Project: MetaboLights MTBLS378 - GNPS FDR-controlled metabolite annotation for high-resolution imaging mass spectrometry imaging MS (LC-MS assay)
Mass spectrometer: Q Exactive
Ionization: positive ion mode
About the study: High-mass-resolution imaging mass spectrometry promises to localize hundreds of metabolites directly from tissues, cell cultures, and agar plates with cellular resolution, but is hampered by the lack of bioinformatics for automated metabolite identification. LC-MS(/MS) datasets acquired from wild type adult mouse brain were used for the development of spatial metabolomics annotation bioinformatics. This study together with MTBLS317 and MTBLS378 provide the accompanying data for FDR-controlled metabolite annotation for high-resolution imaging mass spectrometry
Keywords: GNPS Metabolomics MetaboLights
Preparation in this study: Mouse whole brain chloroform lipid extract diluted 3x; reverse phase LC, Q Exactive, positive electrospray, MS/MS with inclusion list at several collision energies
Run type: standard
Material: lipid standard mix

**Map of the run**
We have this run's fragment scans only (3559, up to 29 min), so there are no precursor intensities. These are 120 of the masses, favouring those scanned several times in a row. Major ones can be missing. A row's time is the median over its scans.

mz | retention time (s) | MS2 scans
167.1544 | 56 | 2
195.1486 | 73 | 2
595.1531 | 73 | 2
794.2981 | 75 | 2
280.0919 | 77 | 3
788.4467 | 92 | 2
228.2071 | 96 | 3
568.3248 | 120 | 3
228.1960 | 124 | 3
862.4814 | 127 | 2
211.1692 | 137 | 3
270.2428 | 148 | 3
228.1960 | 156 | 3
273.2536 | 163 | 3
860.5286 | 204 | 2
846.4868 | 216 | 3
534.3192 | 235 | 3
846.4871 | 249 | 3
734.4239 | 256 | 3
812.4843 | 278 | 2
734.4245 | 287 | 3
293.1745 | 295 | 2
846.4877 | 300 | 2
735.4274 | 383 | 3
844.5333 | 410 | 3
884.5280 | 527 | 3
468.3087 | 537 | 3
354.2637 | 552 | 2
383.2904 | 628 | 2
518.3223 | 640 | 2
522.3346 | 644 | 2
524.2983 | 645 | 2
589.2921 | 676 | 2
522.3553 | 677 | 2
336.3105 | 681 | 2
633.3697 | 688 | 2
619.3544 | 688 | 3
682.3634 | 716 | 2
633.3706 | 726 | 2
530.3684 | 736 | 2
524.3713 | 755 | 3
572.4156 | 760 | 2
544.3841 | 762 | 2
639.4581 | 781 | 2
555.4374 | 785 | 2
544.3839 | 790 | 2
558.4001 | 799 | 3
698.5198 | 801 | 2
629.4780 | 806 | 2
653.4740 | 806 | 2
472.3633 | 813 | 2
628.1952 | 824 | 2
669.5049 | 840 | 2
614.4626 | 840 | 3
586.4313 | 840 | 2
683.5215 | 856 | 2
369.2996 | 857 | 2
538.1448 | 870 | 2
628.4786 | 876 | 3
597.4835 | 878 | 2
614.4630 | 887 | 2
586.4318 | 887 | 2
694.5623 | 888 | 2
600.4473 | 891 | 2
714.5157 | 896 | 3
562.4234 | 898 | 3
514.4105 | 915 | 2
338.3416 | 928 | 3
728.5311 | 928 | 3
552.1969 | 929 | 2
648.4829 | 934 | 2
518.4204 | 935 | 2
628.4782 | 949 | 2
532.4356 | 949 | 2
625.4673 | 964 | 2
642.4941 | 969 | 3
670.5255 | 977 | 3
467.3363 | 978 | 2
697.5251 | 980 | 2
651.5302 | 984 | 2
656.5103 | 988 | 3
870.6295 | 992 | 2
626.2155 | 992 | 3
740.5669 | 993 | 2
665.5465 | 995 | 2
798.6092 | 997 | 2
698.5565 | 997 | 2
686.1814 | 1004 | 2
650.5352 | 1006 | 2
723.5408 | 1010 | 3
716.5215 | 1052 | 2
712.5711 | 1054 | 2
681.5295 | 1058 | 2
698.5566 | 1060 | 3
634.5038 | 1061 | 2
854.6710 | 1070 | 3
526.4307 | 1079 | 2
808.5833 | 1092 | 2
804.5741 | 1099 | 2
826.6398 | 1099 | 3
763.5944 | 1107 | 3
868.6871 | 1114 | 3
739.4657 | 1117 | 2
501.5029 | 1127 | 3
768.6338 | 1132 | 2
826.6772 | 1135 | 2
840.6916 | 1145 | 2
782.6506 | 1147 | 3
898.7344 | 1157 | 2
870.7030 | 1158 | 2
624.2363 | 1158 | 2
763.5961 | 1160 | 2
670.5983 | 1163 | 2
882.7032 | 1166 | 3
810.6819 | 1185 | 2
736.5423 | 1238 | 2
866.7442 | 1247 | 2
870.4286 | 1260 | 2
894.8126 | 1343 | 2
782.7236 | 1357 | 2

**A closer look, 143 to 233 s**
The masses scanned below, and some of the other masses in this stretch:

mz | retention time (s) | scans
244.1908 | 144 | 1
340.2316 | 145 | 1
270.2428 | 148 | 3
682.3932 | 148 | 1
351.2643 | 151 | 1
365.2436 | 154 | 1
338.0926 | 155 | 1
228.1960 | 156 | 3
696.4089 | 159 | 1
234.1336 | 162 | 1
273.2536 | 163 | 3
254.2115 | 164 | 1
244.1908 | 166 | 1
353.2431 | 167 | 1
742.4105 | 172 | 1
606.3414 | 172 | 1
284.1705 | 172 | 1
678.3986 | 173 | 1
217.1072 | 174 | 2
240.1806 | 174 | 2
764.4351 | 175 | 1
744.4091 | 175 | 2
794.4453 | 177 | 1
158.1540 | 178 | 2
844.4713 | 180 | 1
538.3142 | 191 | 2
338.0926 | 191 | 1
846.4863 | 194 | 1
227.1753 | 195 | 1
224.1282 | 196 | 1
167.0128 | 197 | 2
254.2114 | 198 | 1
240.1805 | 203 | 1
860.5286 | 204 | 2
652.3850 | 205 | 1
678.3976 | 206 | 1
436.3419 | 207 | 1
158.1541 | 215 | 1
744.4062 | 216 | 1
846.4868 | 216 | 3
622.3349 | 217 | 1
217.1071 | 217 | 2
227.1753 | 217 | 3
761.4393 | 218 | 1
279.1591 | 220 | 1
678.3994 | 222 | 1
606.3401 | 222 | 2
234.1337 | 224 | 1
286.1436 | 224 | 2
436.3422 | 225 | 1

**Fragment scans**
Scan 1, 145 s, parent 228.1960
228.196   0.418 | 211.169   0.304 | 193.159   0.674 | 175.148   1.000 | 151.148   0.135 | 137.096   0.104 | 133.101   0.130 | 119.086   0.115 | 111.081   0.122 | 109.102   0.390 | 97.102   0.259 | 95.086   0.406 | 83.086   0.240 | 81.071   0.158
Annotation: Composition C13H26NO2+; not identified further. (p = 1.00).
Peak assignments:
- 81.071: C6H9+
- 83.086: C6H11+
- 95.086: C7H11+
- 97.102: C7H13+
- 109.102: C8H13+
- 111.081: C7H11O+
- 119.086: C9H11+
- 133.101: C10H13+
- 151.148: C11H19+ loss of C2H7NO2
- 175.148: C13H19+ loss of 2 H2O + NH3
- 193.159: C13H21O+ loss of H2O + NH3
- 211.169: C13H23O2+ loss of NH3
- 228.196: precursor

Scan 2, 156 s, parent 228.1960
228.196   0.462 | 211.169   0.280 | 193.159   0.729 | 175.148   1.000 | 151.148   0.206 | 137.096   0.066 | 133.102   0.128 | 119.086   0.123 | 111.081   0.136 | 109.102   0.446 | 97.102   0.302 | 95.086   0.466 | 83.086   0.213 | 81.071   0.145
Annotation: Composition C13H26NO2+; not identified further. (p = 1.00). Likely class: Fatty Acyls.
Peak assignments:
- 81.071: C6H9+
- 83.086: C6H11+
- 95.086: C7H11+
- 97.102: C7H13+
- 109.102: C8H13+
- 111.081: C7H11O+
- 119.086: C9H11+
- 133.102: C10H13+
- 151.148: C11H19+ loss of C2H7NO2
- 175.148: C13H19+ loss of 2 H2O + NH3
- 193.159: C13H21O+ loss of H2O + NH3
- 211.169: C13H23O2+ loss of NH3
- 228.196: precursor

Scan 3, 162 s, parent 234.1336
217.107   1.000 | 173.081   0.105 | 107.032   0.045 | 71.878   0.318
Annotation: Composition C10H20NO5+; not identified further. (p = 0.98).
Chance of each structure for C10H16O5 [M+NH4]+:
- Lactone G (AA-DEG), O=C1CCCCC(=O)OCCOCCO1, p=0.12
- none of these, p=0.88
Peak assignments:
- 173.081: C8H13O4+ loss of C2H7NO
- 217.107: C10H17O5+ loss of NH3

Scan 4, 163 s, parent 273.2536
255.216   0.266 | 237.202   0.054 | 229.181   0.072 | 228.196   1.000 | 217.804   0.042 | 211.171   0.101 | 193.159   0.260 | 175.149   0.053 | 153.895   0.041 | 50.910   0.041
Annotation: Neutral losses: C2H7N to 228.196. Candidate ion formulas, none certain: C15H33N2O2+ 0.08. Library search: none.

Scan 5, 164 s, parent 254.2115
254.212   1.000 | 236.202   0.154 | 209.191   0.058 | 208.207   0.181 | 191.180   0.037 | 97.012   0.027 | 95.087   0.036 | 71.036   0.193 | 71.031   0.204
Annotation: Composition C15H28NO2+; not identified further. (p = 1.00).
Peak assignments:
- 95.087: C7H11+
- 191.180: C14H23+ loss of CH5NO2
- 208.207: C14H26N+ loss of CH2O2
- 209.191: C14H25O+ loss of CH3NO
- 236.202: C15H26NO+ loss of H2O
- 254.212: precursor

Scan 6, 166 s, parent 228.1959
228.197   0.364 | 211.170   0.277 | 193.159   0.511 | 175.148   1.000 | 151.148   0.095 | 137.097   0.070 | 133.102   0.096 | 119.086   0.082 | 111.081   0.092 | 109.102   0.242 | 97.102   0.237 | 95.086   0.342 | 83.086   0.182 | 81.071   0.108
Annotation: Composition C13H26NO2+; not identified further. (p = 1.00).
Peak assignments:
- 81.071: C6H9+
- 83.086: C6H11+
- 95.086: C7H11+
- 97.102: C7H13+
- 109.102: C8H13+
- 111.081: C7H11O+
- 119.086: C9H11+
- 133.102: C10H13+
- 151.148: C11H19+ loss of C2H7NO2
- 175.148: C13H19+ loss of 2 H2O + NH3
- 193.159: C13H21O+ loss of H2O + NH3
- 211.170: C13H23O2+ loss of NH3
- 228.197: precursor

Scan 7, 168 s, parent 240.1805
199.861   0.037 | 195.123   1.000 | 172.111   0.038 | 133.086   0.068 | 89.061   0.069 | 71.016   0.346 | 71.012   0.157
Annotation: Tentatively 3,6,9,12-Tetraoxatetradecan-1-ol, CCOCCOCCOCCOCCO (C10H22O5, [M+NH4]+). (p = 0.58). Likely class: Organooxygen compounds. A better scan would help confirm this.
Chance of each structure for C10H22O5 [M+NH4]+:
- 3,6,9,12-Tetraoxatetradecan-1-ol, CCOCCOCCOCCOCCO, p=0.58
- none of these, p=0.42
Peak assignments:
- 89.061: C4H9O2+
- 195.123: C8H19O5+ loss of C2H7N

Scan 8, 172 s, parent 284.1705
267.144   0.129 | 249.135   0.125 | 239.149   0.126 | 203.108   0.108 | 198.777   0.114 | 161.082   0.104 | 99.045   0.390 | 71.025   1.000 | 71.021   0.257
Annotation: Neutral losses: NH3 to 267.144, H2O + NH3 to 249.135, CH3NO to 239.149. Fragments with one fitting formula: 99.045 C5H7O2+. No formula scored well. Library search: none.

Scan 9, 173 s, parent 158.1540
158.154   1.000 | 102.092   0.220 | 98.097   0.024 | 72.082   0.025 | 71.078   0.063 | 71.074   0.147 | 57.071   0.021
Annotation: C9H20NO+; most likely C9H19NO as [M+H]+. No structure assigned. (p = 0.75).
Peak assignments:
- 57.071: C4H9+
- 98.097: C6H12N+ loss of C3H8O
- 102.092: C5H12NO+ loss of C4H8
- 158.154: precursor

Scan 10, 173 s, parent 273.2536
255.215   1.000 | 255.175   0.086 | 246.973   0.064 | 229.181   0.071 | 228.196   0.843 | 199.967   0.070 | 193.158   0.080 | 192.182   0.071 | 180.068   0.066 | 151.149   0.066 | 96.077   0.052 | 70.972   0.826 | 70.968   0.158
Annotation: Neutral losses: C2H7N to 228.196. No formula scored well. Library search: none.

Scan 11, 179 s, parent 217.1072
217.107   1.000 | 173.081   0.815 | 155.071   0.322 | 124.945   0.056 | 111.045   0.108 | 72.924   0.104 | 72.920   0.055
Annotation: Tentatively Lactone G (AA-DEG), O=C1CCCCC(=O)OCCOCCO1 (C10H16O5, [M+H]+). A better scan would help confirm this. (p = 0.58).
Chance of each structure for C10H16O5 [M+H]+:
- Lactone G (AA-DEG), O=C1CCCCC(=O)OCCOCCO1, p=0.58
- none of these, p=0.42
Peak assignments:
- 111.045: C6H7O2+
- 155.071: C8H11O3+ loss of C2H6O2
- 173.081: C8H13O4+ loss of C2H4O
- 217.107: precursor

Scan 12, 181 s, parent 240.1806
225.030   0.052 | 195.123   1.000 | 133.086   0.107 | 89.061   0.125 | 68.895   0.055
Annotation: C10H26NO5+; most likely C10H22O5 as [M+NH4]+. No structure assigned. (p = 0.79). Likely class: Organooxygen compounds.
Chance of each structure for C10H22O5 [M+NH4]+:
- 3,6,9,12-Tetraoxatetradecan-1-ol, CCOCCOCCOCCOCCO, p=0.36
- none of these, p=0.64
Peak assignments:
- 89.061: C4H9O2+
- 195.123: C8H19O5+ loss of C2H7N

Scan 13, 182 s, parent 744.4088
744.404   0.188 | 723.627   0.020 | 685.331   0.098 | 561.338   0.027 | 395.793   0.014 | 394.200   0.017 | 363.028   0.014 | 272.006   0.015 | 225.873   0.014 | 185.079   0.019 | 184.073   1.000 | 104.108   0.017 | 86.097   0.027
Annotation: Candidate ion formulas, none certain: C42H59NNaO9+ 0.08. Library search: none.

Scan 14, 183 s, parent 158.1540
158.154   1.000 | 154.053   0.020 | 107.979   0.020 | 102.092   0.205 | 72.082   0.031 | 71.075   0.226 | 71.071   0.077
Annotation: Composition C9H20NO+; not identified further. A better scan would help confirm this.

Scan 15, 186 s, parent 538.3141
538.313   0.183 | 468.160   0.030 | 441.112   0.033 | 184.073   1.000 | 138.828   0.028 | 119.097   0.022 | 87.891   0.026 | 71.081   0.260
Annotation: Candidate ion formulas, none certain: C25H49NO9P+ 0.19. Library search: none.

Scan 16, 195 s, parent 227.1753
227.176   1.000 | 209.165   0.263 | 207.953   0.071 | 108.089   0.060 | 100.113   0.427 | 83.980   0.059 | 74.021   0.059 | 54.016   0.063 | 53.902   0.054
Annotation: C12H23N2O2+; most likely C12H22N2O2 as [M+H]+. No structure assigned. (p = 0.87).
Peak assignments:
- 100.113: C6H14N+
- 209.165: C12H21N2O+ loss of H2O
- 227.176: precursor

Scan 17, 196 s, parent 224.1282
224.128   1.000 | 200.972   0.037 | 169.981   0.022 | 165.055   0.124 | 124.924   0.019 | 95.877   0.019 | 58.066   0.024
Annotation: Composition C12H18NO3+; not identified further. A better scan would help confirm this. (p = 0.98).
Peak assignments:
- 58.066: C3H8N+
- 165.055: C9H9O3+ loss of C3H9N
- 224.128: precursor

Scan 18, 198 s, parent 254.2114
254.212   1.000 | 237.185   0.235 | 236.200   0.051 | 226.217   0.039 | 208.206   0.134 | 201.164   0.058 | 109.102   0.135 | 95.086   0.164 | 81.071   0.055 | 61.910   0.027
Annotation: Composition C15H28NO2+; not identified further. (p = 1.00).
Peak assignments:
- 81.071: C6H9+
- 95.086: C7H11+
- 109.102: C8H13+
- 201.164: C15H21+ loss of 2 H2O + NH3
- 208.206: C14H26N+ loss of CH2O2
- 226.217: C14H28NO+ loss of CO
- 237.185: C15H25O2+ loss of NH3
- 254.212: precursor

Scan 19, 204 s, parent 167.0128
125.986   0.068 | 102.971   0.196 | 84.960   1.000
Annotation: Reads as calcium adduct ion (CaC5H7N2O2+). A better scan would help confirm this. (p = 0.87)

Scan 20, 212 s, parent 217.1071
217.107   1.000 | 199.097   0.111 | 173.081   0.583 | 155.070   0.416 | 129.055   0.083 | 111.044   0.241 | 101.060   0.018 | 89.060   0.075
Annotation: Tentatively Lactone G (AA-DEG), O=C1CCCCC(=O)OCCOCCO1 (C10H16O5, [M+H]+). A better scan would help confirm this. (p = 0.58).
Chance of each structure for C10H16O5 [M+H]+:
- Lactone G (AA-DEG), O=C1CCCCC(=O)OCCOCCO1, p=0.58
- none of these, p=0.42
Peak assignments:
- 89.060: C4H9O2+
- 111.044: C6H7O2+
- 129.055: C6H9O3+ loss of C4H8O2
- 155.070: C8H11O3+ loss of C2H6O2
- 173.081: C8H13O4+ loss of C2H4O
- 199.097: C10H15O4+ loss of H2O
- 217.107: precursor

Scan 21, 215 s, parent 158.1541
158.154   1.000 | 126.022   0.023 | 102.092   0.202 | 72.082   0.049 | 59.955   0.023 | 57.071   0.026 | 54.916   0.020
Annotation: C9H20NO+; most likely C9H19NO as [M+H]+. No structure assigned. (p = 0.93).
Chance of each structure for C9H19NO [M+H]+:
- N,N-dibutylformamide, CCCCN(C=O)CCCC, p=0.14
- 3-methyl-N-(2-methylpropyl)butanamide, CC(C)CNC(=O)CC(C)C, p=0.04
- none of these, p=0.82
Peak assignments:
- 57.071: C4H9+
- 72.082: C4H10N+ loss of C5H10O
- 102.092: C5H12NO+ loss of C4H8
- 158.154: precursor

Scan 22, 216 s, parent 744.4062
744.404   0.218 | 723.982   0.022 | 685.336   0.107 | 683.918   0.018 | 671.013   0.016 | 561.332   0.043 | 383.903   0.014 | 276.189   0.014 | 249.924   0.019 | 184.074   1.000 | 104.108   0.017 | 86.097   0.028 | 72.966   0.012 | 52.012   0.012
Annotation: Neutral losses: C3H9N to 685.336. Candidate ion formulas, none certain: C35H64NNaO12P+ 0.37. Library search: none.

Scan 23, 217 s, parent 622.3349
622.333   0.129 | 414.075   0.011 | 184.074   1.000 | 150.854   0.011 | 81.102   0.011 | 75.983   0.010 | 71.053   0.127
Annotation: Candidate ion formulas, none certain: C34H49NNaO8+ 0.22. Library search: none.

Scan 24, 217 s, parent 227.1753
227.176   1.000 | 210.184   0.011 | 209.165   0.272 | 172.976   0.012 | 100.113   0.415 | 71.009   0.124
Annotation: Composition C12H23N2O2+; not identified further. (p = 0.98).
Peak assignments:
- 100.113: C6H14N+
- 209.165: C12H21N2O+ loss of H2O
- 227.176: precursor

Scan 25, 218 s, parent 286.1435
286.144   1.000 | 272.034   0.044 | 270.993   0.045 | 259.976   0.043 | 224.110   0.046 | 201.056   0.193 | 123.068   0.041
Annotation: Tentatively Piperine, O=C(C=CC=Cc1ccc2c(c1)OCO2)N1CCCCC1 (C17H19NO3, [M+H]+). (p = 0.56).
Chance of each structure for C17H19NO3 [M+H]+:
- Piperine, O=C(C=CC=Cc1ccc2c(c1)OCO2)N1CCCCC1, p=0.56
- none of these, p=0.44
Peak assignments:
- 123.068: C7H9NO+•
- 201.056: C12H9O3+ loss of C5H11N
- 286.144: precursor

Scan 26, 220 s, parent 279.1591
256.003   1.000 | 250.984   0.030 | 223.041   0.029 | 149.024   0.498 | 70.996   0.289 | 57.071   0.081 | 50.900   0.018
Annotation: Composition C16H23O4+; not identified further. A better scan would help confirm this. Much of the strong signal is not assigned to this ion.

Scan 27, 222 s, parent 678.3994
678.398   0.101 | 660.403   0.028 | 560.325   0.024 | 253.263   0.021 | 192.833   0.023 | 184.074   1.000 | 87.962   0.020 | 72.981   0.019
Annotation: Candidate ion formulas, none certain: C40H56NO8+ 0.13. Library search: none.

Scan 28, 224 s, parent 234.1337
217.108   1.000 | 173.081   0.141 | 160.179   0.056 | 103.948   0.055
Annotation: Composition C10H20NO5+; not identified further. (p = 0.98).
Chance of each structure for C10H16O5 [M+NH4]+:
- Lactone G (AA-DEG), O=C1CCCCC(=O)OCCOCCO1, p=0.25
- none of these, p=0.75
Peak assignments:
- 173.081: C8H13O4+ loss of C2H7NO
- 217.108: C10H17O5+ loss of NH3

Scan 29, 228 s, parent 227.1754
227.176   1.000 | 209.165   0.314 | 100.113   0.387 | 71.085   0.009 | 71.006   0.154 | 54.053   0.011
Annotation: C12H23N2O2+; most likely C12H22N2O2 as [M+H]+. No structure assigned. (p = 0.88).
Peak assignments:
- 100.113: C6H14N+
- 209.165: C12H21N2O+ loss of H2O
- 227.176: precursor

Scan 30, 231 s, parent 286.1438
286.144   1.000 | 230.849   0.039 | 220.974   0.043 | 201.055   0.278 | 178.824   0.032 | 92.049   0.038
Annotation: [M+H]+ of C17H19NO3, probably Piperine, O=C(C=CC=Cc1ccc2c(c1)OCO2)N1CCCCC1. (p = 0.71).
Chance of each structure for C17H19NO3 [M+H]+:
- Piperine, O=C(C=CC=Cc1ccc2c(c1)OCO2)N1CCCCC1, p=0.71
- none of these, p=0.29
Peak assignments:
- 92.049: C6H6N+
- 201.055: C12H9O3+ loss of C5H11N
- 286.144: precursor

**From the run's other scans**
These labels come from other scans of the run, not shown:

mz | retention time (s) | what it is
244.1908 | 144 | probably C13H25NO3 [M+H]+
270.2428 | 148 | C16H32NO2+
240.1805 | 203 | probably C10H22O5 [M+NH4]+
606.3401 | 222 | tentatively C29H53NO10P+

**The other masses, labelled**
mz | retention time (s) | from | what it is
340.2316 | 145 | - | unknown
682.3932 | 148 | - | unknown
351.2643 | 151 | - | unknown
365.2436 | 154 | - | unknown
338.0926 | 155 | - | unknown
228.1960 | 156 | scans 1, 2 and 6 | C13H26NO2+
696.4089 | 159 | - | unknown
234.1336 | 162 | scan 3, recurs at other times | C10H20NO5+ (perhaps background, or a peak's tail)
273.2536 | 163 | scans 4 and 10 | unknown
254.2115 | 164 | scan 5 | C15H28NO2+
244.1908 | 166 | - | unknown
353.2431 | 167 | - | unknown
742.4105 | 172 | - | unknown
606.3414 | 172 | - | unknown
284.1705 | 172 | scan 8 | unknown
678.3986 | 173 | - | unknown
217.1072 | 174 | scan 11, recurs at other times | tentatively Lactone G (AA-DEG), C10H16O5 [M+H]+, usually a lab contaminant (perhaps background, or a peak's tail)
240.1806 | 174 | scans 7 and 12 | tentatively 3,6,9,12-Tetraoxatetradecan-1-ol, C10H22O5 [M+NH4]+, usually a lab contaminant
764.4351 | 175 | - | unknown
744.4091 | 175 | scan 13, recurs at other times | unknown (perhaps background, or a peak's tail)
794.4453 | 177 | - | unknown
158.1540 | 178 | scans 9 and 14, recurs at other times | probably C9H19NO [M+H]+ (perhaps background, or a peak's tail)
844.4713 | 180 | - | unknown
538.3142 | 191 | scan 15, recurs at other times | unknown (perhaps background, or a peak's tail)
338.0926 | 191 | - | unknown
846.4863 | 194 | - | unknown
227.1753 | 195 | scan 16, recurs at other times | probably C12H22N2O2 [M+H]+ (perhaps background, or a peak's tail)
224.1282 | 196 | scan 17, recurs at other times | probably C12H18NO3+ (perhaps background, or a peak's tail)
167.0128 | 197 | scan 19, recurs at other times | probably a calcium adduct ion (perhaps background, or a peak's tail)
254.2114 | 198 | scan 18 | C15H28NO2+
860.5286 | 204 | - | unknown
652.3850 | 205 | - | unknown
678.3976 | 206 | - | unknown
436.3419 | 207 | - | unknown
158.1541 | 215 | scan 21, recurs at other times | probably C9H19NO [M+H]+ (perhaps background, or a peak's tail)
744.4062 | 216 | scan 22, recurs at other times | unknown (perhaps background, or a peak's tail)
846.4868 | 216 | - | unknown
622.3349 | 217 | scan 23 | unknown
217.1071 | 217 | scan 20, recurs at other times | tentatively Lactone G (AA-DEG), C10H16O5 [M+H]+, usually a lab contaminant (perhaps background, or a peak's tail)
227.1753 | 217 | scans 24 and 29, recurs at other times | probably C12H22N2O2 [M+H]+ (perhaps background, or a peak's tail)
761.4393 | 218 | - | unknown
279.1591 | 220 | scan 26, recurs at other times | probably C16H23O4+ (the spectrum may be mixed) (perhaps background, or a peak's tail)
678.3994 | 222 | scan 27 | unknown
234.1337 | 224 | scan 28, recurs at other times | C10H20NO5+ (perhaps background, or a peak's tail)
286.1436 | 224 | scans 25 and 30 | likely Piperine, C17H19NO3 [M+H]+
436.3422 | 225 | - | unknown